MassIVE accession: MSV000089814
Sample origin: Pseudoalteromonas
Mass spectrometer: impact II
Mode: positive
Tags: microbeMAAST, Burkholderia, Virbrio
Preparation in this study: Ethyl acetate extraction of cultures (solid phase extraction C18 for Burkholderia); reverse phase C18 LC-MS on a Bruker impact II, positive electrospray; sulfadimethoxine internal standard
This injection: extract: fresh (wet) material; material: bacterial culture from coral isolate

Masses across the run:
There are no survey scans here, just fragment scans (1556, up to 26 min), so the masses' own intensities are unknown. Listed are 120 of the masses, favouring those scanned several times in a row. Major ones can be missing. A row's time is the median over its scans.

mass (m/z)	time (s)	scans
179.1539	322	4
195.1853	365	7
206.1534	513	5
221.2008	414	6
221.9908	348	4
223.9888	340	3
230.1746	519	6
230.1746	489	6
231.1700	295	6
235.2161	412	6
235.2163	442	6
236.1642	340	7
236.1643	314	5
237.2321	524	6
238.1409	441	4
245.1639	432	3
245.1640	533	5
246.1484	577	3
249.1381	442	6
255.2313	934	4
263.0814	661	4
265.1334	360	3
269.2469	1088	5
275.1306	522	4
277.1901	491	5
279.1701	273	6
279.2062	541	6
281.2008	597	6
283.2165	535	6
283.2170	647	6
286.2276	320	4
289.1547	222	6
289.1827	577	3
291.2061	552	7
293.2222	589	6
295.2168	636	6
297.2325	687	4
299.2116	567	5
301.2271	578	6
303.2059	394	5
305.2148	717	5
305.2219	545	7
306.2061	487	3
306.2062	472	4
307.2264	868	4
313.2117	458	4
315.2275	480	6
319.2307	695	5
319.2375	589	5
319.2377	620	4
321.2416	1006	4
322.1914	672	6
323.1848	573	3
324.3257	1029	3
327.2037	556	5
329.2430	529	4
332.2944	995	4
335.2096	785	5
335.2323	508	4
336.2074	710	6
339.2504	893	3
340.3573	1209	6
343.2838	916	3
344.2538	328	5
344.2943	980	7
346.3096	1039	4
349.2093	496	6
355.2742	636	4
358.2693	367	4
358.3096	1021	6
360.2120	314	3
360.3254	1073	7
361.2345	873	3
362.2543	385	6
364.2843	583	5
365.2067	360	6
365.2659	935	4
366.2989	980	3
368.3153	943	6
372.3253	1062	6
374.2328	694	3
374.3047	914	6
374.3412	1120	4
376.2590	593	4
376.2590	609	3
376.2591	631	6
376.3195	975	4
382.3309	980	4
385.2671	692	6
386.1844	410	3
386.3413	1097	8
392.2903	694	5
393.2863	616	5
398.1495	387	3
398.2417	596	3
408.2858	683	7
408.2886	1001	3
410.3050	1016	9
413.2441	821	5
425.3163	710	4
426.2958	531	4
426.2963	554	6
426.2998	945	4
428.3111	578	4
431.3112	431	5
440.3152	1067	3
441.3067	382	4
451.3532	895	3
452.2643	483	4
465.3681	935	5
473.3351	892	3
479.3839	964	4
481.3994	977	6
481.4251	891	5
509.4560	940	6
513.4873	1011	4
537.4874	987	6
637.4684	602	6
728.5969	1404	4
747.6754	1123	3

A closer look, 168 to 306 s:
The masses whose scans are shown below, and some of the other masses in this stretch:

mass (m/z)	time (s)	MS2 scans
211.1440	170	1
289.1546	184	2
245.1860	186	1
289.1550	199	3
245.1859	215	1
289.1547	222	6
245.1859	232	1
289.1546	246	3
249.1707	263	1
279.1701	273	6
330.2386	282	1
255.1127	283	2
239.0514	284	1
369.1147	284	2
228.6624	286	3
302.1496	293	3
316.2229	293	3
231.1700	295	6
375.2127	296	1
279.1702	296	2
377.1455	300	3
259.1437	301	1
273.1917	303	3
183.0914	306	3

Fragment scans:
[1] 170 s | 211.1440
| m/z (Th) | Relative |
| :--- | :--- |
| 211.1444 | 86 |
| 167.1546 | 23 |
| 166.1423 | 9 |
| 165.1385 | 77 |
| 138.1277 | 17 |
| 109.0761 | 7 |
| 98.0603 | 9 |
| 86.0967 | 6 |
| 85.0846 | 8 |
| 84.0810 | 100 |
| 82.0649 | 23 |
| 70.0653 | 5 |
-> Likely formula C11H18N2O2 ([M+H]+, ion C11H19N2O2+). Likely class: Carboxylic acids and derivatives.
Fragment ions: 211.1444: precursor; 167.1546: C10H19N2+; 165.1385: C10H17N2+; 138.1277: C9H16N+; 109.0761: C6H9N2+; 98.0603: C5H8NO+; 86.0967: C5H12N+; 84.0810: C5H10N+; 82.0649: C5H8N+; 70.0653: C4H8N+

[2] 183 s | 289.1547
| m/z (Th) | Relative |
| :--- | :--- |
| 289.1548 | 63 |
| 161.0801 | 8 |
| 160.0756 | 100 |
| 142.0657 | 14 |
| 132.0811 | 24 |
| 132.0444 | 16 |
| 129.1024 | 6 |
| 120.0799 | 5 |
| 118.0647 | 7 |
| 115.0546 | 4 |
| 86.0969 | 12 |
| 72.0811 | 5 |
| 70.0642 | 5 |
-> Best ion formula, uncertain: C16H21N2O3+.
Fragment ions: 289.1548: precursor; 160.0756: C10H10NO+; 142.0657: C10H8N+; 132.0811: C9H10N+; 132.0444: C8H6NO+; 129.1024: C6H13N2O+; 120.0799: C8H10N+; 118.0647: C8H8N+; 115.0546: C9H7+; 86.0969: C5H12N+; 72.0811: C4H10N+; 70.0642: C4H8N+

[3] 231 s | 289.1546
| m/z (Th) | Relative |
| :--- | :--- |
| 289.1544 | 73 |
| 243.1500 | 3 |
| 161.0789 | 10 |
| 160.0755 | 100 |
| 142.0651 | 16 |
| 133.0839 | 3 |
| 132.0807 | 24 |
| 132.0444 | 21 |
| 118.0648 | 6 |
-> Best ion formula, uncertain: C16H21N2O3+.
Fragment ions: 289.1544: precursor; 160.0755: C10H10NO+; 142.0651: C10H8N+; 132.0807: C9H10N+; 132.0444: C8H6NO+; 118.0648: C8H8N+

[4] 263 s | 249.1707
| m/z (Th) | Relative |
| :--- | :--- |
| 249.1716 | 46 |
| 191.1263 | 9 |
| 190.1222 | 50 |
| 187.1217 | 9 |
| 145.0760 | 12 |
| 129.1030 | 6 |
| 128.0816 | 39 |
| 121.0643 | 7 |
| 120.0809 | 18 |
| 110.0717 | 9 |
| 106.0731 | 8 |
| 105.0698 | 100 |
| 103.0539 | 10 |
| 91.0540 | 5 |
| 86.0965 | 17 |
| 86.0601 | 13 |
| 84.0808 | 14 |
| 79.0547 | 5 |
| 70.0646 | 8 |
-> Ranked ion formulas (unconfirmed): C13H21N4O+, score 0.77. If C13H21N4O+: fragments: 190.1222 C12H16NO+, 187.1217 C12H15N2+, 145.0760 C9H9N2+, 129.1030 C6H13N2O+, 128.0816 C5H10N3O+, 121.0643 C8H9O+, 120.0809 C8H10N+, 110.0717 C5H8N3+, 105.0698 C8H9+, 103.0539 C8H7+, 91.0540 C7H7+, 86.0965 C5H12N+, 86.0601 C4H8NO+, 84.0808 C5H10N+, 79.0547 C6H7+, 70.0646 C4H8N+.

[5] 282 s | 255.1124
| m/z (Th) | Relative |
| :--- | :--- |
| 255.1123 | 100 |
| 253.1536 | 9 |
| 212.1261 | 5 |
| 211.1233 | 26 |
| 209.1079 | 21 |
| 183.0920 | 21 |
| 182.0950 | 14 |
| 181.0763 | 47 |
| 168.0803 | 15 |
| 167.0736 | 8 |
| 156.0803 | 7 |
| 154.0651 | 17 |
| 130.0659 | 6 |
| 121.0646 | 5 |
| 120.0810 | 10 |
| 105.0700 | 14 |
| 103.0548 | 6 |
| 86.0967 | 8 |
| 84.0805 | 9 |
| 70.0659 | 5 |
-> Ion formula C15H15N2O2+; adduct and structure open.
Fragment ions: 255.1123: precursor; 211.1233: C14H15N2+; 209.1079: C14H13N2+; 183.0920: C12H11N2+; 181.0763: C12H9N2+; 168.0803: C12H10N+; 167.0736: C12H9N+•; 156.0803: C11H10N+; 154.0651: C11H8N+; 130.0659: C9H8N+; 121.0646: C8H9O+; 120.0810: C8H10N+; 105.0700: C8H9+; 103.0548: C8H7+; 84.0805: C5H10N+; 70.0659: C4H8N+

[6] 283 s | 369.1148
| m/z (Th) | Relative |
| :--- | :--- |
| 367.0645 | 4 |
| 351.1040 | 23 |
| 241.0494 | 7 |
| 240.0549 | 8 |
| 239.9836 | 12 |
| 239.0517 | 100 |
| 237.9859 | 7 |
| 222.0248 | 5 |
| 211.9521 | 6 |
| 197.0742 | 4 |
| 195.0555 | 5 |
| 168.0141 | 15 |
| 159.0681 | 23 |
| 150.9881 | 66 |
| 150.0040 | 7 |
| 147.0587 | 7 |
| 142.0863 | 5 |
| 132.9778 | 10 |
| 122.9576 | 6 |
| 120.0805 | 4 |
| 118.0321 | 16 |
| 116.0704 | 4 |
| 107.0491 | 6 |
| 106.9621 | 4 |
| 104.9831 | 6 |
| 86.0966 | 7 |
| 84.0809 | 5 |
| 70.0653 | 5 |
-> Neutral losses: H2O to 351.1040. Fragments with one fitting formula: 142.0863 C7H12NO2+, 107.0491 C7H7O+, 86.0966 C5H12N+, 84.0809 C5H10N+. Ranked ion formulas (unconfirmed): C13H25N2O6S2+, score 0.23.

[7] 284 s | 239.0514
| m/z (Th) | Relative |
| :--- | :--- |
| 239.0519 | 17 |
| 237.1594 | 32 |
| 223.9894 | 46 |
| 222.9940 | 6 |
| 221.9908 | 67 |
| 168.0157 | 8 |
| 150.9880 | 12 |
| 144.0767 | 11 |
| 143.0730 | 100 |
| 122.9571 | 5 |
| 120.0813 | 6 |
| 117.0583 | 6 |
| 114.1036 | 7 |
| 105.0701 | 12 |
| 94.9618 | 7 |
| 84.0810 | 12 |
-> No confident match or formula.

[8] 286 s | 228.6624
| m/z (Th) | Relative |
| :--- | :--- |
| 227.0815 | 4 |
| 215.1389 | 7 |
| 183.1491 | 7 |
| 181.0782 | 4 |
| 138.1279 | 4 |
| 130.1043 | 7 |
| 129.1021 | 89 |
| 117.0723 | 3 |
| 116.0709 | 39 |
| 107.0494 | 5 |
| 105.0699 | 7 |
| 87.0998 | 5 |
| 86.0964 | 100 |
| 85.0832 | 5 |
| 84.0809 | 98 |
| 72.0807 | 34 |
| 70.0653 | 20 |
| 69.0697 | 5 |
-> Unknown.

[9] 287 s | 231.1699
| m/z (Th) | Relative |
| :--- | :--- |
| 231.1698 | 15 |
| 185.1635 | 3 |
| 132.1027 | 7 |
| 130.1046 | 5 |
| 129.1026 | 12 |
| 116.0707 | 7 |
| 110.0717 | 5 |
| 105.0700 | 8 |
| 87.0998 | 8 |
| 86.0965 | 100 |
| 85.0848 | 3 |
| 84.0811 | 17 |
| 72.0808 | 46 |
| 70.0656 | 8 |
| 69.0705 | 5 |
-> Likely formula C11H22N2O3 ([M+H]+, ion C11H23N2O3+). Likely class: Carboxylic acids and derivatives.
Fragment ions: 231.1698: precursor; 132.1027: C6H14NO2+; 129.1026: C6H13N2O+; 116.0707: C5H10NO2+; 105.0700: C8H9+; 86.0965: C5H12N+; 84.0811: C5H10N+; 72.0808: C4H10N+; 70.0656: C4H8N+; 69.0705: C5H9+

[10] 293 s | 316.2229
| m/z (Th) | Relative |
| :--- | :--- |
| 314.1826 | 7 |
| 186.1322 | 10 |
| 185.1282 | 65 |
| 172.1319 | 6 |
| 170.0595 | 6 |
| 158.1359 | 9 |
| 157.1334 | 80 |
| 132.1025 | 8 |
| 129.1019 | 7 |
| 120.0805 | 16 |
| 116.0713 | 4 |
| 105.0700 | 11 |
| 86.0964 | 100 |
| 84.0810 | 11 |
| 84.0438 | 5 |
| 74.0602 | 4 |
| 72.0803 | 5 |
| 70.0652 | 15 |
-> Likely formula C15H29N3O4 ([M+H]+, ion C15H30N3O4+).
Fragment ions: 185.1282: C9H17N2O2+; 170.0595: C11H8NO+; 157.1334: C8H17N2O+; 132.1025: C6H14NO2+; 129.1019: C6H13N2O+; 120.0805: C8H10N+; 116.0713: C5H10NO2+; 105.0700: C8H9+; 86.0964: C5H12N+; 84.0810: C5H10N+; 84.0438: C4H6NO+; 74.0602: C3H8NO+; 72.0803: C4H10N+; 70.0652: C4H8N+
Candidates for C15H29N3O4 [M+H]+, with the chance of each: 0.08 Ala-Ile-Ile, CCC(C)C(NC(=O)C(NC(=O)C(C)N)C(C)CC)C(=O)O; 0.06 Ala-Ile-Leu, CCC(C)C(NC(=O)C(C)N)C(=O)NC(CC(C)C)C(=O)O; 0.05 Ala-Leu-Ile, CCC(C)C(NC(=O)C(CC(C)C)NC(=O)C(C)N)C(=O)O; 0.03 Ala-Leu-Leu, CC(C)CC(NC(=O)C(CC(C)C)NC(=O)C(C)N)C(=O)O; 0.78 something else

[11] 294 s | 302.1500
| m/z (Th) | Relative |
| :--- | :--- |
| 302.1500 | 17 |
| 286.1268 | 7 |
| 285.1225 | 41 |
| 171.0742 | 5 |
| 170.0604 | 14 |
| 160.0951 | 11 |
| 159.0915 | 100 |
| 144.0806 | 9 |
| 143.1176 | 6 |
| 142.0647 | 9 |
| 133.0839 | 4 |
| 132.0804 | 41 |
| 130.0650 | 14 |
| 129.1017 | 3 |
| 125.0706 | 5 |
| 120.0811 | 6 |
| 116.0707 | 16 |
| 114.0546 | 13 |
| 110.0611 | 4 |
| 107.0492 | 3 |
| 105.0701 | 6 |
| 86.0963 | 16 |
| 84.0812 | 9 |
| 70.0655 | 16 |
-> trp-pro, NC(Cc1c[nH]c2ccccc12)C(=O)N1CCCC1C(=O)O or a close isomer (C16H19N3O3, [M+H]+). Likely class: Carboxylic acids and derivatives.
Fragment ions: 302.1500: precursor; 285.1225: C16H17N2O3+; 170.0604: C11H8NO+; 159.0915: C10H11N2+; 144.0806: C10H10N+; 143.1176: C7H15N2O+; 142.0647: C10H8N+; 132.0804: C9H10N+; 130.0650: C9H8N+; 125.0706: C6H9N2O+; 120.0811: C8H10N+; 116.0707: C5H10NO2+; 114.0546: C5H8NO2+; 105.0701: C8H9+; 86.0963: C5H12N+; 84.0812: C5H10N+; 70.0655: C4H8N+
Candidates for C16H19N3O3 [M+H]+, with the chance of each: 0.41 trp-pro, NC(Cc1c[nH]c2ccccc12)C(=O)N1CCCC1C(=O)O; 0.59 something else

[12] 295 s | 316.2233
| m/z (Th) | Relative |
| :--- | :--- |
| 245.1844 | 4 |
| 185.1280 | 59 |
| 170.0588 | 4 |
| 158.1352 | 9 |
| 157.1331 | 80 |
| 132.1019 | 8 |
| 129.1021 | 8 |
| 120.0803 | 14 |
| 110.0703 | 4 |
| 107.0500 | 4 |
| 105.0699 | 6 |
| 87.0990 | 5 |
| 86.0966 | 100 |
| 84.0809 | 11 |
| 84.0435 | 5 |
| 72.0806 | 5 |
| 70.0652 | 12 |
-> Likely formula C15H29N3O4 ([M+H]+, ion C15H30N3O4+).
Fragment ions: 185.1280: C9H17N2O2+; 170.0588: C11H8NO+; 157.1331: C8H17N2O+; 132.1019: C6H14NO2+; 129.1021: C6H13N2O+; 120.0803: C8H10N+; 105.0699: C8H9+; 86.0966: C5H12N+; 84.0809: C5H10N+; 84.0435: C4H6NO+; 72.0806: C4H10N+; 70.0652: C4H8N+
Candidates for C15H29N3O4 [M+H]+, with the chance of each: 0.08 Ala-Ile-Ile, CCC(C)C(NC(=O)C(NC(=O)C(C)N)C(C)CC)C(=O)O; 0.06 Ala-Ile-Leu, CCC(C)C(NC(=O)C(C)N)C(=O)NC(CC(C)C)C(=O)O; 0.05 Ala-Leu-Ile, CCC(C)C(NC(=O)C(CC(C)C)NC(=O)C(C)N)C(=O)O; 0.03 Ala-Leu-Leu, CC(C)CC(NC(=O)C(CC(C)C)NC(=O)C(C)N)C(=O)O; 0.78 something else

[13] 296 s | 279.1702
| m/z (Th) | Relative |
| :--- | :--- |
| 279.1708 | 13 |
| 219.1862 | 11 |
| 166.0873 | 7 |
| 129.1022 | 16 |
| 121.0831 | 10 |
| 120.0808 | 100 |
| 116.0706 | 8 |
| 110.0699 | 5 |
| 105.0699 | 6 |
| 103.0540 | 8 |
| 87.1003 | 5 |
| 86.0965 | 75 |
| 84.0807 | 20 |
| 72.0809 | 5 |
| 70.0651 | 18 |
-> H-Leu-Phe-OH, C15H22N2O3, [M+H]+, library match (level 2). SMILES CC(C)CC(N)C(=O)NC(Cc1ccccc1)C(=O)O Isomers are not excluded. Compound class: Organic acids and derivatives / Carboxylic acids and derivatives.
Fragment ions: 279.1708: precursor; 129.1022: C6H13N2O+; 120.0808: C8H10N+; 116.0706: C5H10NO2+; 86.0965: C5H12N+; 84.0807: C5H10N+; 72.0809: C4H10N+; 70.0651: C4H8N+

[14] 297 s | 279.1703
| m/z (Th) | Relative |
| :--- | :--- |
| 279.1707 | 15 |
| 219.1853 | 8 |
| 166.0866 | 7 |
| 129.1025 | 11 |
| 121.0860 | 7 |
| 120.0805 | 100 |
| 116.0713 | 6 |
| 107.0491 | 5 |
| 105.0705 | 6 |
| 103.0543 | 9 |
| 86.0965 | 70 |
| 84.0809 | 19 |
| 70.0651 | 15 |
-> C15H22N2O3, [M+H]+: H-Leu-Phe-OH or an isomer (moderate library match). CC(C)CC(N)C(=O)NC(Cc1ccccc1)C(=O)O The spectrum does not separate it from H-Phe-Leu-OH (CC(C)CC(NC(=O)C(N)Cc1ccccc1)C(=O)O). Class: Organic acids and derivatives > Carboxylic acids and derivatives.
Fragment ions: 279.1707: precursor; 166.0866: C9H12NO2+; 120.0805: C8H10N+; 103.0543: C8H7+; 86.0965: C5H12N+; 84.0809: C5H10N+

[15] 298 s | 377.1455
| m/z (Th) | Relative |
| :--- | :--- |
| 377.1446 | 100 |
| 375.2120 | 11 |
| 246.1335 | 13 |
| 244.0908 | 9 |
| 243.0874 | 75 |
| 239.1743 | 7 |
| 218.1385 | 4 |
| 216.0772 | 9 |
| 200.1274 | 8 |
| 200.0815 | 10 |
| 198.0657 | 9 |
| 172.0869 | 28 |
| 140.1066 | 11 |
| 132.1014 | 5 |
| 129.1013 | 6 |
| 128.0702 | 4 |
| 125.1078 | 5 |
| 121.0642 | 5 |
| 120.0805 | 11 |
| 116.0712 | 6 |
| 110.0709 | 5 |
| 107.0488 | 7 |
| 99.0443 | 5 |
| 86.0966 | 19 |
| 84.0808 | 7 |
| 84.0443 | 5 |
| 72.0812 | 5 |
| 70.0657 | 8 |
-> [M+H]+ of C17H20N4O6; best candidate, uncertain: Riboflavin, Cc1cc2nc3c(=O)[nH]c(=O)nc-3n(CC(O)C(O)C(O)CO)c2cc1C. Likely class: Pteridines and derivatives.
Fragment ions: 377.1446: precursor; 243.0874: C12H11N4O2+; 216.0772: C11H10N3O2+; 200.0815: C11H10N3O+; 198.0657: C11H8N3O+; 172.0869: C10H10N3+; 140.1066: C8H14NO+; 132.1014: C6H14NO2+; 129.1013: C6H13N2O+; 128.0702: C6H10NO2+; 125.1078: C7H13N2+; 121.0642: C8H9O+; 120.0805: C8H10N+; 116.0712: C5H10NO2+; 110.0709: C5H8N3+; 107.0488: C7H7O+; 99.0443: C5H7O2+; 86.0966: C5H12N+; 84.0808: C5H10N+; 84.0443: C4H6NO+; 72.0812: C4H10N+; 70.0657: C4H8N+
Candidates for C17H20N4O6 [M+H]+, with the chance of each: 0.66 Riboflavin, Cc1cc2nc3c(=O)[nH]c(=O)nc-3n(CC(O)C(O)C(O)CO)c2cc1C; 0.11 Cc1cc2nc(-c3nnco3)c(=O)n(CC(O)C(O)C(O)CO)c2cc1C; 0.09 Cc1cc2nc3[nH]c(=O)n(CC(O)C(O)C(O)CO)c(=O)c3nc2cc1C; 0.04 Cc1cccc2c1nc1c(=O)n(C)c(=O)nc-1n2CC(O)C(O)C(O)CO; 0.10 something else

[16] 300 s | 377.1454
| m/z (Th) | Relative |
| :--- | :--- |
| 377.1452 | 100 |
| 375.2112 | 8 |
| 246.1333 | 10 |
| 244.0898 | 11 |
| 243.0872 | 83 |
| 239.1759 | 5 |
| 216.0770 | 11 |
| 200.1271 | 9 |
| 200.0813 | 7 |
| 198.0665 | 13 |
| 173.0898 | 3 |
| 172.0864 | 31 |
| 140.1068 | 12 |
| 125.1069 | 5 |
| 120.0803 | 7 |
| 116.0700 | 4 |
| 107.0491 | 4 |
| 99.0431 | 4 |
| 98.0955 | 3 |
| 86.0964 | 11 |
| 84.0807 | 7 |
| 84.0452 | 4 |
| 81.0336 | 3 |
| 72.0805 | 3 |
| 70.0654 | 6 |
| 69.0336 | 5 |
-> Tentative: Riboflavin (C17H20N4O6, [M+H]+), Cc1cc2nc3c(=O)[nH]c(=O)nc-3n(CC(O)C(O)C(O)CO)c2cc1C, or a close isomer. Class: Organoheterocyclic compounds > Pteridines and derivatives.
Fragment ions: 377.1452: precursor; 243.0872: C12H11N4O2+; 216.0770: C11H10N3O2+; 200.0813: C11H10N3O+; 198.0665: C11H8N3O+; 172.0864: C10H10N3+; 99.0431: C5H7O2+; 81.0336: C5H5O+; 69.0336: C4H5O+

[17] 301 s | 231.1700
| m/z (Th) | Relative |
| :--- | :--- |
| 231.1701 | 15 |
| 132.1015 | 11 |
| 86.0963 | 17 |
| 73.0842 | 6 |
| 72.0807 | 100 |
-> Likely formula C11H22N2O3 ([M+H]+, ion C11H23N2O3+). Likely class: Carboxylic acids and derivatives.
Fragment ions: 231.1701: precursor; 132.1015: C6H14NO2+; 86.0963: C5H12N+; 72.0807: C4H10N+
Candidates for C11H22N2O3 [M+H]+, with the chance of each: 0.08 Valylleucine, CC(C)CC(NC(=O)C(N)C(C)C)C(=O)O; 0.05 ValylIsoleucine, CCC(C)C(NC(=O)C(N)C(C)C)C(=O)O; 0.87 something else

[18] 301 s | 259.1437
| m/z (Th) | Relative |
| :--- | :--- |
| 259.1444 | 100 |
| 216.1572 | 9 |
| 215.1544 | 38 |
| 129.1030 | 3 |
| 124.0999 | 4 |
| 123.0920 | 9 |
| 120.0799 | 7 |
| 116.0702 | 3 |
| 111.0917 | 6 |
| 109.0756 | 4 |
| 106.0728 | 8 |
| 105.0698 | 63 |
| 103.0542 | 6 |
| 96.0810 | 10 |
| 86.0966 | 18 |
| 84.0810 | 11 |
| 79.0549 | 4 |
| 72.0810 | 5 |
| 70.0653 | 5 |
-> Ion formula C15H19N2O2+; adduct and structure open.
Fragment ions: 259.1444: precursor; 215.1544: C14H19N2+; 129.1030: C6H13N2O+; 123.0920: C7H11N2+; 120.0799: C8H10N+; 116.0702: C5H10NO2+; 111.0917: C6H11N2+; 109.0756: C6H9N2+; 105.0698: C8H9+; 103.0542: C8H7+; 96.0810: C6H10N+; 86.0966: C5H12N+; 84.0810: C5H10N+; 79.0549: C6H7+; 72.0810: C4H10N+; 70.0653: C4H8N+

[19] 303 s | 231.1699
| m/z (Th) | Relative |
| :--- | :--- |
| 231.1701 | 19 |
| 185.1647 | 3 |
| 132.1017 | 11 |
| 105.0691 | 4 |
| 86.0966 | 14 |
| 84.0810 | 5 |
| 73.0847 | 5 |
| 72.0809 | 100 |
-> Likely formula C11H22N2O3 ([M+H]+, ion C11H23N2O3+). Likely class: Carboxylic acids and derivatives.
Fragment ions: 231.1701: precursor; 132.1017: C6H14NO2+; 86.0966: C5H12N+; 84.0810: C5H10N+; 72.0809: C4H10N+
Candidates for C11H22N2O3 [M+H]+, with the chance of each: 0.08 Valylleucine, CC(C)CC(NC(=O)C(N)C(C)C)C(=O)O; 0.05 ValylIsoleucine, CCC(C)C(NC(=O)C(N)C(C)C)C(=O)O; 0.87 something else

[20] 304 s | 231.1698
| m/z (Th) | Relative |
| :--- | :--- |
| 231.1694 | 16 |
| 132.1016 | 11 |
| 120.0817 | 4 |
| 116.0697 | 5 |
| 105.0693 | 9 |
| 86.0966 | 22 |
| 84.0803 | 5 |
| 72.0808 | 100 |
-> Likely formula C11H22N2O3 ([M+H]+, ion C11H23N2O3+). Likely class: Carboxylic acids and derivatives.
Fragment ions: 231.1694: precursor; 132.1016: C6H14NO2+; 116.0697: C5H10NO2+; 105.0693: C8H9+; 86.0966: C5H12N+; 84.0803: C5H10N+; 72.0808: C4H10N+
Candidates for C11H22N2O3 [M+H]+, with the chance of each: 0.08 Valylleucine, CC(C)CC(NC(=O)C(N)C(C)C)C(=O)O; 0.05 ValylIsoleucine, CCC(C)C(NC(=O)C(N)C(C)C)C(=O)O; 0.87 something else

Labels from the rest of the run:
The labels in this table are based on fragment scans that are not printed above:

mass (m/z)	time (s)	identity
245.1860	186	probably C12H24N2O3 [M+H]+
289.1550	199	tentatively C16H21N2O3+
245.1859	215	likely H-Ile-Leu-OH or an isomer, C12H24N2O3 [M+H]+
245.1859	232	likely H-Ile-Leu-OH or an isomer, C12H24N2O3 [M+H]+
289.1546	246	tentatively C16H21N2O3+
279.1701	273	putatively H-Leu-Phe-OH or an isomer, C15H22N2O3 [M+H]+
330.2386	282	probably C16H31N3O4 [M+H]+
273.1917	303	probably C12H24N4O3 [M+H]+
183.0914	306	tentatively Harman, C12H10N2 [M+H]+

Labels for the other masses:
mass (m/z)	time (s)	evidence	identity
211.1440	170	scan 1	probably C11H18N2O2 [M+H]+
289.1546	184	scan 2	tentatively C16H21N2O3+
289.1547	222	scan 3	tentatively C16H21N2O3+
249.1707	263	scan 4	unlabelled
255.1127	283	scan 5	C15H15N2O2+
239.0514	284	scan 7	unlabelled
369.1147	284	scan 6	unlabelled
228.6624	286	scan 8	unlabelled
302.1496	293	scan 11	trp-pro or an isomer, C16H19N3O3 [M+H]+
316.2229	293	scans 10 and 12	probably C15H29N3O4 [M+H]+
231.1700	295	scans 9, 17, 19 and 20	probably C11H22N2O3 [M+H]+
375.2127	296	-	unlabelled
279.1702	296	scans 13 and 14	putatively H-Leu-Phe-OH or an isomer, C15H22N2O3 [M+H]+
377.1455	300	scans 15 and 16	tentatively Riboflavin, C17H20N4O6 [M+H]+
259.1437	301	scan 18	C15H19N2O2+